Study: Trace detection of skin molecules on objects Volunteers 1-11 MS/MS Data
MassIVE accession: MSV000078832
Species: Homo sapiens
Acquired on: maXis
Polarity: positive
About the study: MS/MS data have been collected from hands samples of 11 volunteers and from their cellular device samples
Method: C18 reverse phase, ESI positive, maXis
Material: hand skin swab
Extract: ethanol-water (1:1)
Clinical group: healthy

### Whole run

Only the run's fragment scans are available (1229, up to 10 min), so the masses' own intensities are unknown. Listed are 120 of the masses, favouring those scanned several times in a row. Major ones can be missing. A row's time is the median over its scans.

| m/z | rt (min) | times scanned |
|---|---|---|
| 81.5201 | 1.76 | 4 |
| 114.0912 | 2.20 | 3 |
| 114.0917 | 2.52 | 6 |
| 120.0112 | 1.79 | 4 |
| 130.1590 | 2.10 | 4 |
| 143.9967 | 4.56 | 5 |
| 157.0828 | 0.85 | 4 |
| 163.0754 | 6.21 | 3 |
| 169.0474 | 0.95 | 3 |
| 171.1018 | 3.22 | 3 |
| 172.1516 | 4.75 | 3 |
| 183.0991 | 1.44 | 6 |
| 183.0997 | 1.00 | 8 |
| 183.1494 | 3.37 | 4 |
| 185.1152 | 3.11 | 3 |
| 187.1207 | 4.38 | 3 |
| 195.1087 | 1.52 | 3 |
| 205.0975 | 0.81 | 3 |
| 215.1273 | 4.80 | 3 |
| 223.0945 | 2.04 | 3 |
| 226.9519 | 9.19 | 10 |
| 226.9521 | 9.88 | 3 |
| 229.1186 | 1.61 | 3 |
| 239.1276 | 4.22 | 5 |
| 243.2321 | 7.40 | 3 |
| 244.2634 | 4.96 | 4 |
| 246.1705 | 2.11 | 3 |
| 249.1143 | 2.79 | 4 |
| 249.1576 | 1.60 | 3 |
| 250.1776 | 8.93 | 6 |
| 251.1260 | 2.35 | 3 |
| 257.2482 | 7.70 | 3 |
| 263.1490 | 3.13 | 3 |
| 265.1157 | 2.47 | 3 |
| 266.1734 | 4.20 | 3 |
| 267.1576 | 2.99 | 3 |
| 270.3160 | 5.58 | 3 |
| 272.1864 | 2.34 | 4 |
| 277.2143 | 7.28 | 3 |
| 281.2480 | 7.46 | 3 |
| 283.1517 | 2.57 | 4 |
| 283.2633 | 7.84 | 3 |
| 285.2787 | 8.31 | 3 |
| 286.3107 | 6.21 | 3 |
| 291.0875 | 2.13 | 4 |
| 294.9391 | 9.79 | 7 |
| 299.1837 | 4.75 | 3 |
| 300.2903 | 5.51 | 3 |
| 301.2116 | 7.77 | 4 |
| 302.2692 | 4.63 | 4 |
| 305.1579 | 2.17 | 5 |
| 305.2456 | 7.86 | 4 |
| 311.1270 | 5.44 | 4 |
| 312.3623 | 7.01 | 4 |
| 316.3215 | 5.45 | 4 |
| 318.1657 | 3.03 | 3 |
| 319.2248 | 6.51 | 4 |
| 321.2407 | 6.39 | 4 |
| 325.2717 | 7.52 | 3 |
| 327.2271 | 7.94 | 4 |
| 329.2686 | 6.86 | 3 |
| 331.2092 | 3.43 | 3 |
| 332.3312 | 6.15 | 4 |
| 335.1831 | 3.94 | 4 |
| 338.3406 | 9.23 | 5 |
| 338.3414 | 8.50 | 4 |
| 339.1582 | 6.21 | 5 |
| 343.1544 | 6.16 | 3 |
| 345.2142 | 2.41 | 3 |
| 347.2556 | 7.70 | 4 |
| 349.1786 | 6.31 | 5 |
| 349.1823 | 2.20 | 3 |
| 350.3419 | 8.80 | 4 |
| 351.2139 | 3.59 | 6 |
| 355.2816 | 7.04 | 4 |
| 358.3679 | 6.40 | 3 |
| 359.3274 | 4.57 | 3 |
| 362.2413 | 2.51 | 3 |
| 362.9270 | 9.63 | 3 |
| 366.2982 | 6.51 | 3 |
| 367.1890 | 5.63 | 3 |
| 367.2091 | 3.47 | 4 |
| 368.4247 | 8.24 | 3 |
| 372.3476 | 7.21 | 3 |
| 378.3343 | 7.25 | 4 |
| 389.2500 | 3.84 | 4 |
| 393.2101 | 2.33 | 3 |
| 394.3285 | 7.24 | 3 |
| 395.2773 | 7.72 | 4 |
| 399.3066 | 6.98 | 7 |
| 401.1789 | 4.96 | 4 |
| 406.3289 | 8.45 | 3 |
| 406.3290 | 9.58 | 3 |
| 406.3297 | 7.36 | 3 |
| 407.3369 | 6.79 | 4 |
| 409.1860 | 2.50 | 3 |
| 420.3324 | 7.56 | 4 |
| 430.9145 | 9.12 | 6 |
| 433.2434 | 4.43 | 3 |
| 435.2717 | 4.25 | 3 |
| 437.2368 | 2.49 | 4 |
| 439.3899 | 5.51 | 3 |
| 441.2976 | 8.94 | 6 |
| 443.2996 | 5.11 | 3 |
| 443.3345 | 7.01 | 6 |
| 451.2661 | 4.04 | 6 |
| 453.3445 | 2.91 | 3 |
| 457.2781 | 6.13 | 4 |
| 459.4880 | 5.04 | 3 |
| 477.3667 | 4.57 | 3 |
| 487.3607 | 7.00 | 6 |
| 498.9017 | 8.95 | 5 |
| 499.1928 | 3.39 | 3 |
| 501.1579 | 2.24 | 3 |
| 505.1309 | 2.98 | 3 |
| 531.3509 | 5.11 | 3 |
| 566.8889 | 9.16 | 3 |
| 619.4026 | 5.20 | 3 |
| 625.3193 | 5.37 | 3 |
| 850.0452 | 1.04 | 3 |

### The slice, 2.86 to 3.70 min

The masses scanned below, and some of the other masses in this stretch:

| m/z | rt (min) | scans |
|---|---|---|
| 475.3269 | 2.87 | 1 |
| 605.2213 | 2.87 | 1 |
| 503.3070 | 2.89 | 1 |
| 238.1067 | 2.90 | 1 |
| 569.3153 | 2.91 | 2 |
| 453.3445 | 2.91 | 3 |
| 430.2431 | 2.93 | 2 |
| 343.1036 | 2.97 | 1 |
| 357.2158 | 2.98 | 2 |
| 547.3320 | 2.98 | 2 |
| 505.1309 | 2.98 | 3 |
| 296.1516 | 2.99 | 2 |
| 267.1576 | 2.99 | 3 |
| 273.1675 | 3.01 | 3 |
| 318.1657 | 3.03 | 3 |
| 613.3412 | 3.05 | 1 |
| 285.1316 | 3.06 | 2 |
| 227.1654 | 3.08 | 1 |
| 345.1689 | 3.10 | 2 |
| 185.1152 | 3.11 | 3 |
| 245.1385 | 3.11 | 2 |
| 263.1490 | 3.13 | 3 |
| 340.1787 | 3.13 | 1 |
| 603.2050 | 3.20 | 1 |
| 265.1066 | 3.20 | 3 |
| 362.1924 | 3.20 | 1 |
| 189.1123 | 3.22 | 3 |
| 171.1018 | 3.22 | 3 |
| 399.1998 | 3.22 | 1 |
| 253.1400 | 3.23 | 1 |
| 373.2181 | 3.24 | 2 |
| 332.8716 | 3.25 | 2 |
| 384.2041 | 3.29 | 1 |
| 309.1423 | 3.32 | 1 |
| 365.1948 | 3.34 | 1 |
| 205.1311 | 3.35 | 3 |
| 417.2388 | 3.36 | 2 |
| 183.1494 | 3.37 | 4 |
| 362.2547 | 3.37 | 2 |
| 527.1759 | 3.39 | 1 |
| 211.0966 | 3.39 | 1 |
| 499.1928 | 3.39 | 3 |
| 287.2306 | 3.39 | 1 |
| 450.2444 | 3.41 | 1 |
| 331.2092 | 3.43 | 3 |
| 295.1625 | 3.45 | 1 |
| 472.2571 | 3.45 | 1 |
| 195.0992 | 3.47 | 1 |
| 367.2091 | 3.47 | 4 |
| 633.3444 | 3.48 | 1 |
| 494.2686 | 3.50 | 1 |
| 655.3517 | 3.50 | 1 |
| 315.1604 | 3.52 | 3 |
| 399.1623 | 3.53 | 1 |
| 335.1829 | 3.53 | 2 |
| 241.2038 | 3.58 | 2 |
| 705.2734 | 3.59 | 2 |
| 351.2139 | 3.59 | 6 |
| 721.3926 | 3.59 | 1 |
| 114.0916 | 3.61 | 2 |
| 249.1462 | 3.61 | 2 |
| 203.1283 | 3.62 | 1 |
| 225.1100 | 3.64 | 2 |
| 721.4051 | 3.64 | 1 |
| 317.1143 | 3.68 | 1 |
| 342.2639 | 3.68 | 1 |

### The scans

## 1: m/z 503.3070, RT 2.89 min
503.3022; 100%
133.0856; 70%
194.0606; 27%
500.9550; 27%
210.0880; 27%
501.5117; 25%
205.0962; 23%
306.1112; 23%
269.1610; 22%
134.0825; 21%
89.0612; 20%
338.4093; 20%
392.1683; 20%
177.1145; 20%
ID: Best ion formula, uncertain: C22H47O12+. This scan alone may not settle the call. Some main peaks are unassigned, so the spectrum may be mixed.

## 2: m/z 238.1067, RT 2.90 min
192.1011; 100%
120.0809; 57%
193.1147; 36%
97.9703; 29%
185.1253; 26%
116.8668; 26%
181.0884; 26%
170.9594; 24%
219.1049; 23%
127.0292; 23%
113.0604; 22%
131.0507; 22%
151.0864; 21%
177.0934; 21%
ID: Low-mass fragments fit 120.0809 C8H10N+, 113.0604 C6H9O2+. Possible markers: 120.0809 (phenylalanine immonium). Formula: undetermined. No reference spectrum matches.

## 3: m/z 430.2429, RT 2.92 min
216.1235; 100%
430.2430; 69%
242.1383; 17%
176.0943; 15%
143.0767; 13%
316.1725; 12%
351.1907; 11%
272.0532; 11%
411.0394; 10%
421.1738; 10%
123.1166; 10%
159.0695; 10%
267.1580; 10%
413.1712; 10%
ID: Low-mass fragments fit 123.1166 C9H15+. Formula: undetermined. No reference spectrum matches.

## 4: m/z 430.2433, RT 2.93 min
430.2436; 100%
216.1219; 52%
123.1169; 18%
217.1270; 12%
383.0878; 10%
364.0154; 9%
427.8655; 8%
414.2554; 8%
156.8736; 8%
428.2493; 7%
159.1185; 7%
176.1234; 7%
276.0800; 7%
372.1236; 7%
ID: Low-mass fragments fit 123.1169 C9H15+. Formula: undetermined. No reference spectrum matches.

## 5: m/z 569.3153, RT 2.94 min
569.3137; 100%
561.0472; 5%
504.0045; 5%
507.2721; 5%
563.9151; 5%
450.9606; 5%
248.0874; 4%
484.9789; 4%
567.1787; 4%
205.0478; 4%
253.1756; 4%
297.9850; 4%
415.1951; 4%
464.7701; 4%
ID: Best ion formula, uncertain: C24H50NaO13+. Another ion of the same compound would help confirm this.

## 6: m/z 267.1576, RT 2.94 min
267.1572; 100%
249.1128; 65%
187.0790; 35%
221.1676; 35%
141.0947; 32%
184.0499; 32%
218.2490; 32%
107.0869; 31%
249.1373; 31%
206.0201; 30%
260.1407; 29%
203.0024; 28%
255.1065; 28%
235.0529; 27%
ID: Best ion formula, uncertain: C13H24NaO4+. This scan alone may not settle the call. Some main peaks are unassigned, so the spectrum may be mixed.

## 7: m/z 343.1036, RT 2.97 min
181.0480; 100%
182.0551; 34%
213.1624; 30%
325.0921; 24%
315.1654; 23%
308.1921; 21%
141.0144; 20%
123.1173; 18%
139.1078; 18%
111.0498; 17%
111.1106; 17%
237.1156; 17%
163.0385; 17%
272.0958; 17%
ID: Best ion formula, uncertain: C15H19O9+. This scan alone may not settle the call. Some main peaks are unassigned, so the spectrum may be mixed.

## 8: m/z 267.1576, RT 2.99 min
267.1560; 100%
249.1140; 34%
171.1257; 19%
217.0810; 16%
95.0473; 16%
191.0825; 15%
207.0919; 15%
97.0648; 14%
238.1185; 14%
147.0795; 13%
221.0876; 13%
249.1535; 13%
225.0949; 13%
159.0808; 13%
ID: Best ion formula, uncertain: C13H24NaO4+. This scan alone may not settle the call.

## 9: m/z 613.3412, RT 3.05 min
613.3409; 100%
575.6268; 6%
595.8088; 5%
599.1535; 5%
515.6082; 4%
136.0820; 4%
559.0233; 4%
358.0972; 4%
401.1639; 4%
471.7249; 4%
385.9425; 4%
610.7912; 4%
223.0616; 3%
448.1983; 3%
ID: Best ion formula, uncertain: C26H54NaO14+. Another ion of the same compound would help confirm this.

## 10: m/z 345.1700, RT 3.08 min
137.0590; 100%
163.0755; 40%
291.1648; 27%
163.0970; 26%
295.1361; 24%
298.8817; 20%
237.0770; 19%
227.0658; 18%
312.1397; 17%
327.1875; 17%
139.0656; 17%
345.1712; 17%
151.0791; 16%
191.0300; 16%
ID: Best ion formula, uncertain: C18H26NaO5+.

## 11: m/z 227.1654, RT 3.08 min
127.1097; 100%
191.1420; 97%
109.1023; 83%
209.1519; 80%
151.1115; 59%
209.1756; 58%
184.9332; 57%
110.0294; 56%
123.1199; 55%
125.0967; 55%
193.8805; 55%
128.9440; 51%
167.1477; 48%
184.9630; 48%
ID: Ion formula C13H23O3+; adduct and structure open. Some main peaks are unassigned, so the spectrum may be mixed.

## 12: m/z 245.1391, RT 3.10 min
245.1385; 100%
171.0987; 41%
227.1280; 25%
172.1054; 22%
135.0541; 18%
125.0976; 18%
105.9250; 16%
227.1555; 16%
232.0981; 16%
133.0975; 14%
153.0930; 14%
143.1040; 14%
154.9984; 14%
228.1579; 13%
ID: Ion formula C12H21O5+; adduct and structure open. This scan alone may not settle the call. Some main peaks are unassigned, so the spectrum may be mixed.

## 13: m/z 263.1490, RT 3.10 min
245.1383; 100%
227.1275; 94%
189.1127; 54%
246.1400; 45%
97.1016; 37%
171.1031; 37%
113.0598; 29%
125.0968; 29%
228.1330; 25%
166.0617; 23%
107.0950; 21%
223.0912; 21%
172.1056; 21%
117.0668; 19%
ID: Best ion formula, uncertain: C12H23O6+. This spectrum alone may not be enough to confirm it. Some main peaks are unassigned, so the spectrum may be mixed.

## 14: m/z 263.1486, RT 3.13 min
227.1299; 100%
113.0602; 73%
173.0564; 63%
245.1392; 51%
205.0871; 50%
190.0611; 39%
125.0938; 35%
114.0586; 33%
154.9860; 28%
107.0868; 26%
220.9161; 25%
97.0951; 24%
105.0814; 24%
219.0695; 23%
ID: Low-mass fragments fit 113.0602 C6H9O2+. Formula: undetermined. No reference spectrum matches.

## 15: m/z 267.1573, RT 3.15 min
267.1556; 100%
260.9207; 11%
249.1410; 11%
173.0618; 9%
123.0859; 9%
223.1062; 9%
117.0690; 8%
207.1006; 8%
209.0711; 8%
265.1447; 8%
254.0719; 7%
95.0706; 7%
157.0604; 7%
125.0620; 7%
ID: Best ion formula, uncertain: C13H24NaO4+. This scan alone may not settle the call.

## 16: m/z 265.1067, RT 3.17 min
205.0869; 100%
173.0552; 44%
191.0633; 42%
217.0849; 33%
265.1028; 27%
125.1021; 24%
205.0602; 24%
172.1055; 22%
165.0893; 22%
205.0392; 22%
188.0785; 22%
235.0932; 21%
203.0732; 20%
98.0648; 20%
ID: Best ion formula, uncertain: C12H18NaO5+. Some main peaks are unassigned, so the spectrum may be mixed.

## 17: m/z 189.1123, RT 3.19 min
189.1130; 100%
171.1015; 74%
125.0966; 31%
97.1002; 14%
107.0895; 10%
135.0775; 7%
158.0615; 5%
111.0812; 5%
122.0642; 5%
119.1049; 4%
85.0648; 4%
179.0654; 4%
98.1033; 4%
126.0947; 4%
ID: Tentatively Azelaic acid, O=C(O)CCCCCCCC(=O)O (C9H16O4, [M+H]+). Class: Fatty Acyls. This scan alone may not settle the call.
Candidates for C9H16O4 [M+H]+, with the chance of each: 0.64 Azelaic acid, O=C(O)CCCCCCCC(=O)O | 0.36 not listed
Fragment ions: 85.0648: C5H9O+ | 97.1002: C7H13+ | 111.0812: C7H11O+ | 125.0966: C8H13O+ | 171.1015: C9H15O3+ | 189.1130: C9H17O4+ precursor

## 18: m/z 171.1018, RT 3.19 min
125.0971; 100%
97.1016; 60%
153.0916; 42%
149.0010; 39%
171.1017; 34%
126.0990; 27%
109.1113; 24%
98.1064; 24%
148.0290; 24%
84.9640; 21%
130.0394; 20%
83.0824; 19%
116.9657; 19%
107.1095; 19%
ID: Ion formula C9H15O3+; adduct and structure open. This scan alone may not settle the call.

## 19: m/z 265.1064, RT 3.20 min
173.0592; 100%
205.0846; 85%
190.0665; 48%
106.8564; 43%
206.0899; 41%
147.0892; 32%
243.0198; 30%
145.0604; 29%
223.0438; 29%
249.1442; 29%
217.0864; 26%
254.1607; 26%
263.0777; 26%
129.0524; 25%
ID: Best ion formula, uncertain: C12H18NaO5+.

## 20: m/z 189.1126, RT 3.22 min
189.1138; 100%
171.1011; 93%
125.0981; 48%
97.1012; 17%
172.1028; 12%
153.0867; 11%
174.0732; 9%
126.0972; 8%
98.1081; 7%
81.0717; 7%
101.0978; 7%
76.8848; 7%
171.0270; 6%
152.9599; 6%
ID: Mass differences fit H2O to 171.1011. Low-mass fragments fit 97.1012 C7H13+. Formula: undetermined. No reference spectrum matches.

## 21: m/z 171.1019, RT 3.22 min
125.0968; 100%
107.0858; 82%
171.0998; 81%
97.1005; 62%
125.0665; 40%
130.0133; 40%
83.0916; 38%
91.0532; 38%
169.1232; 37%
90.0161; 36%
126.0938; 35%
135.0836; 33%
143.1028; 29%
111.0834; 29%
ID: Mass differences fit C2H2O3 to 97.1005. Candidate ion formulas, none certain: C9H15O3+, score 0.77. Assuming C9H15O3+: peaks explained: 125.0968 C8H13O+, 107.0858 C8H11+, 97.1005 C7H13+, 91.0532 C7H7+. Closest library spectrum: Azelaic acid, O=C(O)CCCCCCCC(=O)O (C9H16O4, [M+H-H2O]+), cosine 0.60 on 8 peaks; too weak to name it.

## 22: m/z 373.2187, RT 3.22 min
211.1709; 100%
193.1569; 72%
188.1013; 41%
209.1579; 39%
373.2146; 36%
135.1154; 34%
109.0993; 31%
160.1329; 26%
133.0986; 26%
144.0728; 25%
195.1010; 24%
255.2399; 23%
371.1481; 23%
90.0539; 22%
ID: Low-mass fragments fit 90.0539 C3H8NO2+. Formula: undetermined. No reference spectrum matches.

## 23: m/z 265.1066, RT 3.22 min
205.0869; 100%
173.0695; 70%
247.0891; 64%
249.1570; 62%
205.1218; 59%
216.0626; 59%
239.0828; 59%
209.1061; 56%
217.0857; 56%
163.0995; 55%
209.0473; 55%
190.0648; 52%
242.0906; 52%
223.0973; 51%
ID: Best ion formula, uncertain: C12H18NaO5+. This scan alone may not settle the call. Some main peaks are unassigned, so the spectrum may be mixed.

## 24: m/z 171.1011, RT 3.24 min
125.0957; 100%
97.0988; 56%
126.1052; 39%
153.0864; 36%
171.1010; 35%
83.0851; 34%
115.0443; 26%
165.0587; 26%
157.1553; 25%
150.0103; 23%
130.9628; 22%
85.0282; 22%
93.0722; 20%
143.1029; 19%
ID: Mass differences fit C2H2O3 to 97.0988. Low-mass fragments fit 85.0282 C4H5O2+, 83.0851 C6H11+. Formula: undetermined. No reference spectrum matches.

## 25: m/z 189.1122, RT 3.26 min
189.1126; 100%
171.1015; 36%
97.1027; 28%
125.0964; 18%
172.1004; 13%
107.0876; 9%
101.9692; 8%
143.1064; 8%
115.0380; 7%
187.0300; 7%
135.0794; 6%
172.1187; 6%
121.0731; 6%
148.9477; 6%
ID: Mass differences fit 3 H2O to 135.0794. Formula: undetermined. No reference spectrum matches.

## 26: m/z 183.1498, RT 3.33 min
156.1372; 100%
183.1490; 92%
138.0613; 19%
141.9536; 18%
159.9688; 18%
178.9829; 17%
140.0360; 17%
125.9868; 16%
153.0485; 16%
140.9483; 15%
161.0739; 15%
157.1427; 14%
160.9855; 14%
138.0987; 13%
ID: Ion formula C10H19N2O+; adduct and structure open. This scan alone may not settle the call.

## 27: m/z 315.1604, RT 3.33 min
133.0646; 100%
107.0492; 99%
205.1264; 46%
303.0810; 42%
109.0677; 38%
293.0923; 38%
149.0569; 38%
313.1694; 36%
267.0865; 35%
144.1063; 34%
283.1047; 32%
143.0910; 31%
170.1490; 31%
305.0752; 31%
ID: Best ion formula, uncertain: C19H23O4+. This scan alone may not settle the call. Some main peaks are unassigned, so the spectrum may be mixed.

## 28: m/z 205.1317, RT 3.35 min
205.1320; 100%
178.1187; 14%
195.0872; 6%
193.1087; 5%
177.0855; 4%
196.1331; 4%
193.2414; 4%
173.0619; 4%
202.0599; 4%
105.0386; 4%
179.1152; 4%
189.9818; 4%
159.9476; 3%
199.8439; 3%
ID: Best ion formula, uncertain: C10H18N2NaO+. This scan alone may not settle the call.

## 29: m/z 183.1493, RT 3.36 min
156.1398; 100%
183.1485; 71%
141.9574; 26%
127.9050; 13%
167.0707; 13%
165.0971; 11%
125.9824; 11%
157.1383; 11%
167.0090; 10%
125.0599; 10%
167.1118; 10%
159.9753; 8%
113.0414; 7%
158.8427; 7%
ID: Best ion formula, uncertain: C10H19N2O+. This scan alone may not settle the call.

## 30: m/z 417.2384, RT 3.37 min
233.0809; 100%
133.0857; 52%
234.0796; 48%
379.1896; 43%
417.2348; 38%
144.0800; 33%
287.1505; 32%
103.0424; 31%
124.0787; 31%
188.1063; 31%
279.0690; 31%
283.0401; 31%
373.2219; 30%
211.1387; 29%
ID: Low-mass fragments fit 144.0800 C10H10N+. Formula: undetermined. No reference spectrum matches.

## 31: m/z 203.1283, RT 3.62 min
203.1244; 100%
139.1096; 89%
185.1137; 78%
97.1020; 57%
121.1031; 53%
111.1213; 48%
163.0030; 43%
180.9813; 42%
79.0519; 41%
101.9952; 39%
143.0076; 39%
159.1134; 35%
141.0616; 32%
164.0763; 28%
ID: Mass differences fit CH2O2 + H2O to 139.1096. Low-mass fragments fit 97.1020 C7H13+. Formula: undetermined. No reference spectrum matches.

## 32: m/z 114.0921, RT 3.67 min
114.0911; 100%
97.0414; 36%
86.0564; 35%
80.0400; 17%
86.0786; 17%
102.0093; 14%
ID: Best ion formula, uncertain: C6H12NO+.

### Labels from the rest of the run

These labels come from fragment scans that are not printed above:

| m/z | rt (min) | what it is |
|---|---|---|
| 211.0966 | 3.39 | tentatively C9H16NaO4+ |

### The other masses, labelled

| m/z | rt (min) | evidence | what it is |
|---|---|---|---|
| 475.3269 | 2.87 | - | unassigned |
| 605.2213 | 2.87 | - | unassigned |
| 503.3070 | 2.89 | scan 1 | tentatively C22H47O12+ (the spectrum may be mixed) |
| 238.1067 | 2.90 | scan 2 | unassigned |
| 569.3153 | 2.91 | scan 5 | tentatively C24H50NaO13+ |
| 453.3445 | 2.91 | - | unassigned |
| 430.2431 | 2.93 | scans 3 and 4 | unassigned |
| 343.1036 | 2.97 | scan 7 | tentatively C15H19O9+ (the spectrum may be mixed) |
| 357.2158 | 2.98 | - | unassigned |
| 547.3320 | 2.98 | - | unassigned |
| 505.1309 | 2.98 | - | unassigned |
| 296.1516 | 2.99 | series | probably an ethoxylated polymer, in a series with steps of C2H4O |
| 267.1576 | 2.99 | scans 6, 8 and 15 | tentatively C13H24NaO4+ (the spectrum may be mixed) |
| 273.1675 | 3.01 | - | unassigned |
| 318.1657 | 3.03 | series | probably an ethoxylated polymer, in a series with steps of C2H4O |
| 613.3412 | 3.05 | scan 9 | tentatively C26H54NaO14+ |
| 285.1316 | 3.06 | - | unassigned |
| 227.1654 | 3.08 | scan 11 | probably C13H23O3+ (the spectrum may be mixed) |
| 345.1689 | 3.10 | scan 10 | tentatively C18H26NaO5+ |
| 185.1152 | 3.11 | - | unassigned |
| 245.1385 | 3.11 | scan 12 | probably C12H21O5+ (the spectrum may be mixed) |
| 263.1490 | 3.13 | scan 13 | tentatively C12H23O6+ (the spectrum may be mixed) |
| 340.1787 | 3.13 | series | probably an ethoxylated polymer, in a series with steps of C2H4O |
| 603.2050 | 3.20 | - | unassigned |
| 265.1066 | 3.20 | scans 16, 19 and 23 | tentatively C12H18NaO5+ (the spectrum may be mixed) |
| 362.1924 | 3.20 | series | probably an ethoxylated polymer, in a series with steps of C2H4O |
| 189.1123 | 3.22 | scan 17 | tentatively Azelaic acid, C9H16O4 [M+H]+ |
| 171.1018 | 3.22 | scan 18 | probably C9H15O3+ |
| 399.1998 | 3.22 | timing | probably [2M+Na]+ of the molecule that gives 189.1123 (tentatively Azelaic acid) |
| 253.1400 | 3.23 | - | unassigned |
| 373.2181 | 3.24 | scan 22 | unassigned |
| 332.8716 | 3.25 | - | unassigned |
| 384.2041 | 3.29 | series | probably an ethoxylated polymer, in a series with steps of C2H4O |
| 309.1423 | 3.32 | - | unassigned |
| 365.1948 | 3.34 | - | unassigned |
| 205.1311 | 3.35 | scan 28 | tentatively C10H18N2NaO+ |
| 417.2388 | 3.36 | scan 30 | unassigned |
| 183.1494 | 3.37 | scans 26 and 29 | probably C10H19N2O+ |
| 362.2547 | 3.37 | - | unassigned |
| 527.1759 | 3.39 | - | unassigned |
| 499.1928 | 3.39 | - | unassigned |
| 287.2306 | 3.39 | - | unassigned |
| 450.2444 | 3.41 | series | probably an ethoxylated polymer, in a series with steps of C2H4O |
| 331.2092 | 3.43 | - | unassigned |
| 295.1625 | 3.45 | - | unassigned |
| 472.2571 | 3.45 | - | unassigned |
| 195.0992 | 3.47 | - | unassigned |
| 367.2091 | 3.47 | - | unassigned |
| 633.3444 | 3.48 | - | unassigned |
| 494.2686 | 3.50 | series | probably an ethoxylated polymer, in a series with steps of C2H4O |
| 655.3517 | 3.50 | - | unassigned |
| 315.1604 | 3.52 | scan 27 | tentatively C19H23O4+ (the spectrum may be mixed) |
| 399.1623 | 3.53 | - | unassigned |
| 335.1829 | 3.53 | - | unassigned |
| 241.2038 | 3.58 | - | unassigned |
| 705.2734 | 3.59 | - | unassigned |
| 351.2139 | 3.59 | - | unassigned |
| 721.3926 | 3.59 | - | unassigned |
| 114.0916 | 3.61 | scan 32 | tentatively C6H12NO+ |
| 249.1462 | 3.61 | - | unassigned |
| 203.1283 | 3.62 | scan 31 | unassigned |
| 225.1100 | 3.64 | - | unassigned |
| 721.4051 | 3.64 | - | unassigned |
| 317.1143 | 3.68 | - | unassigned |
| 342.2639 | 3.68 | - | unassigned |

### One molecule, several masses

- At 3.22 min, 2 masses probably come from one molecule, tentatively Azelaic acid (C9H16O4): 189.1123 [M+H]+ and 399.1998 [2M+Na]+.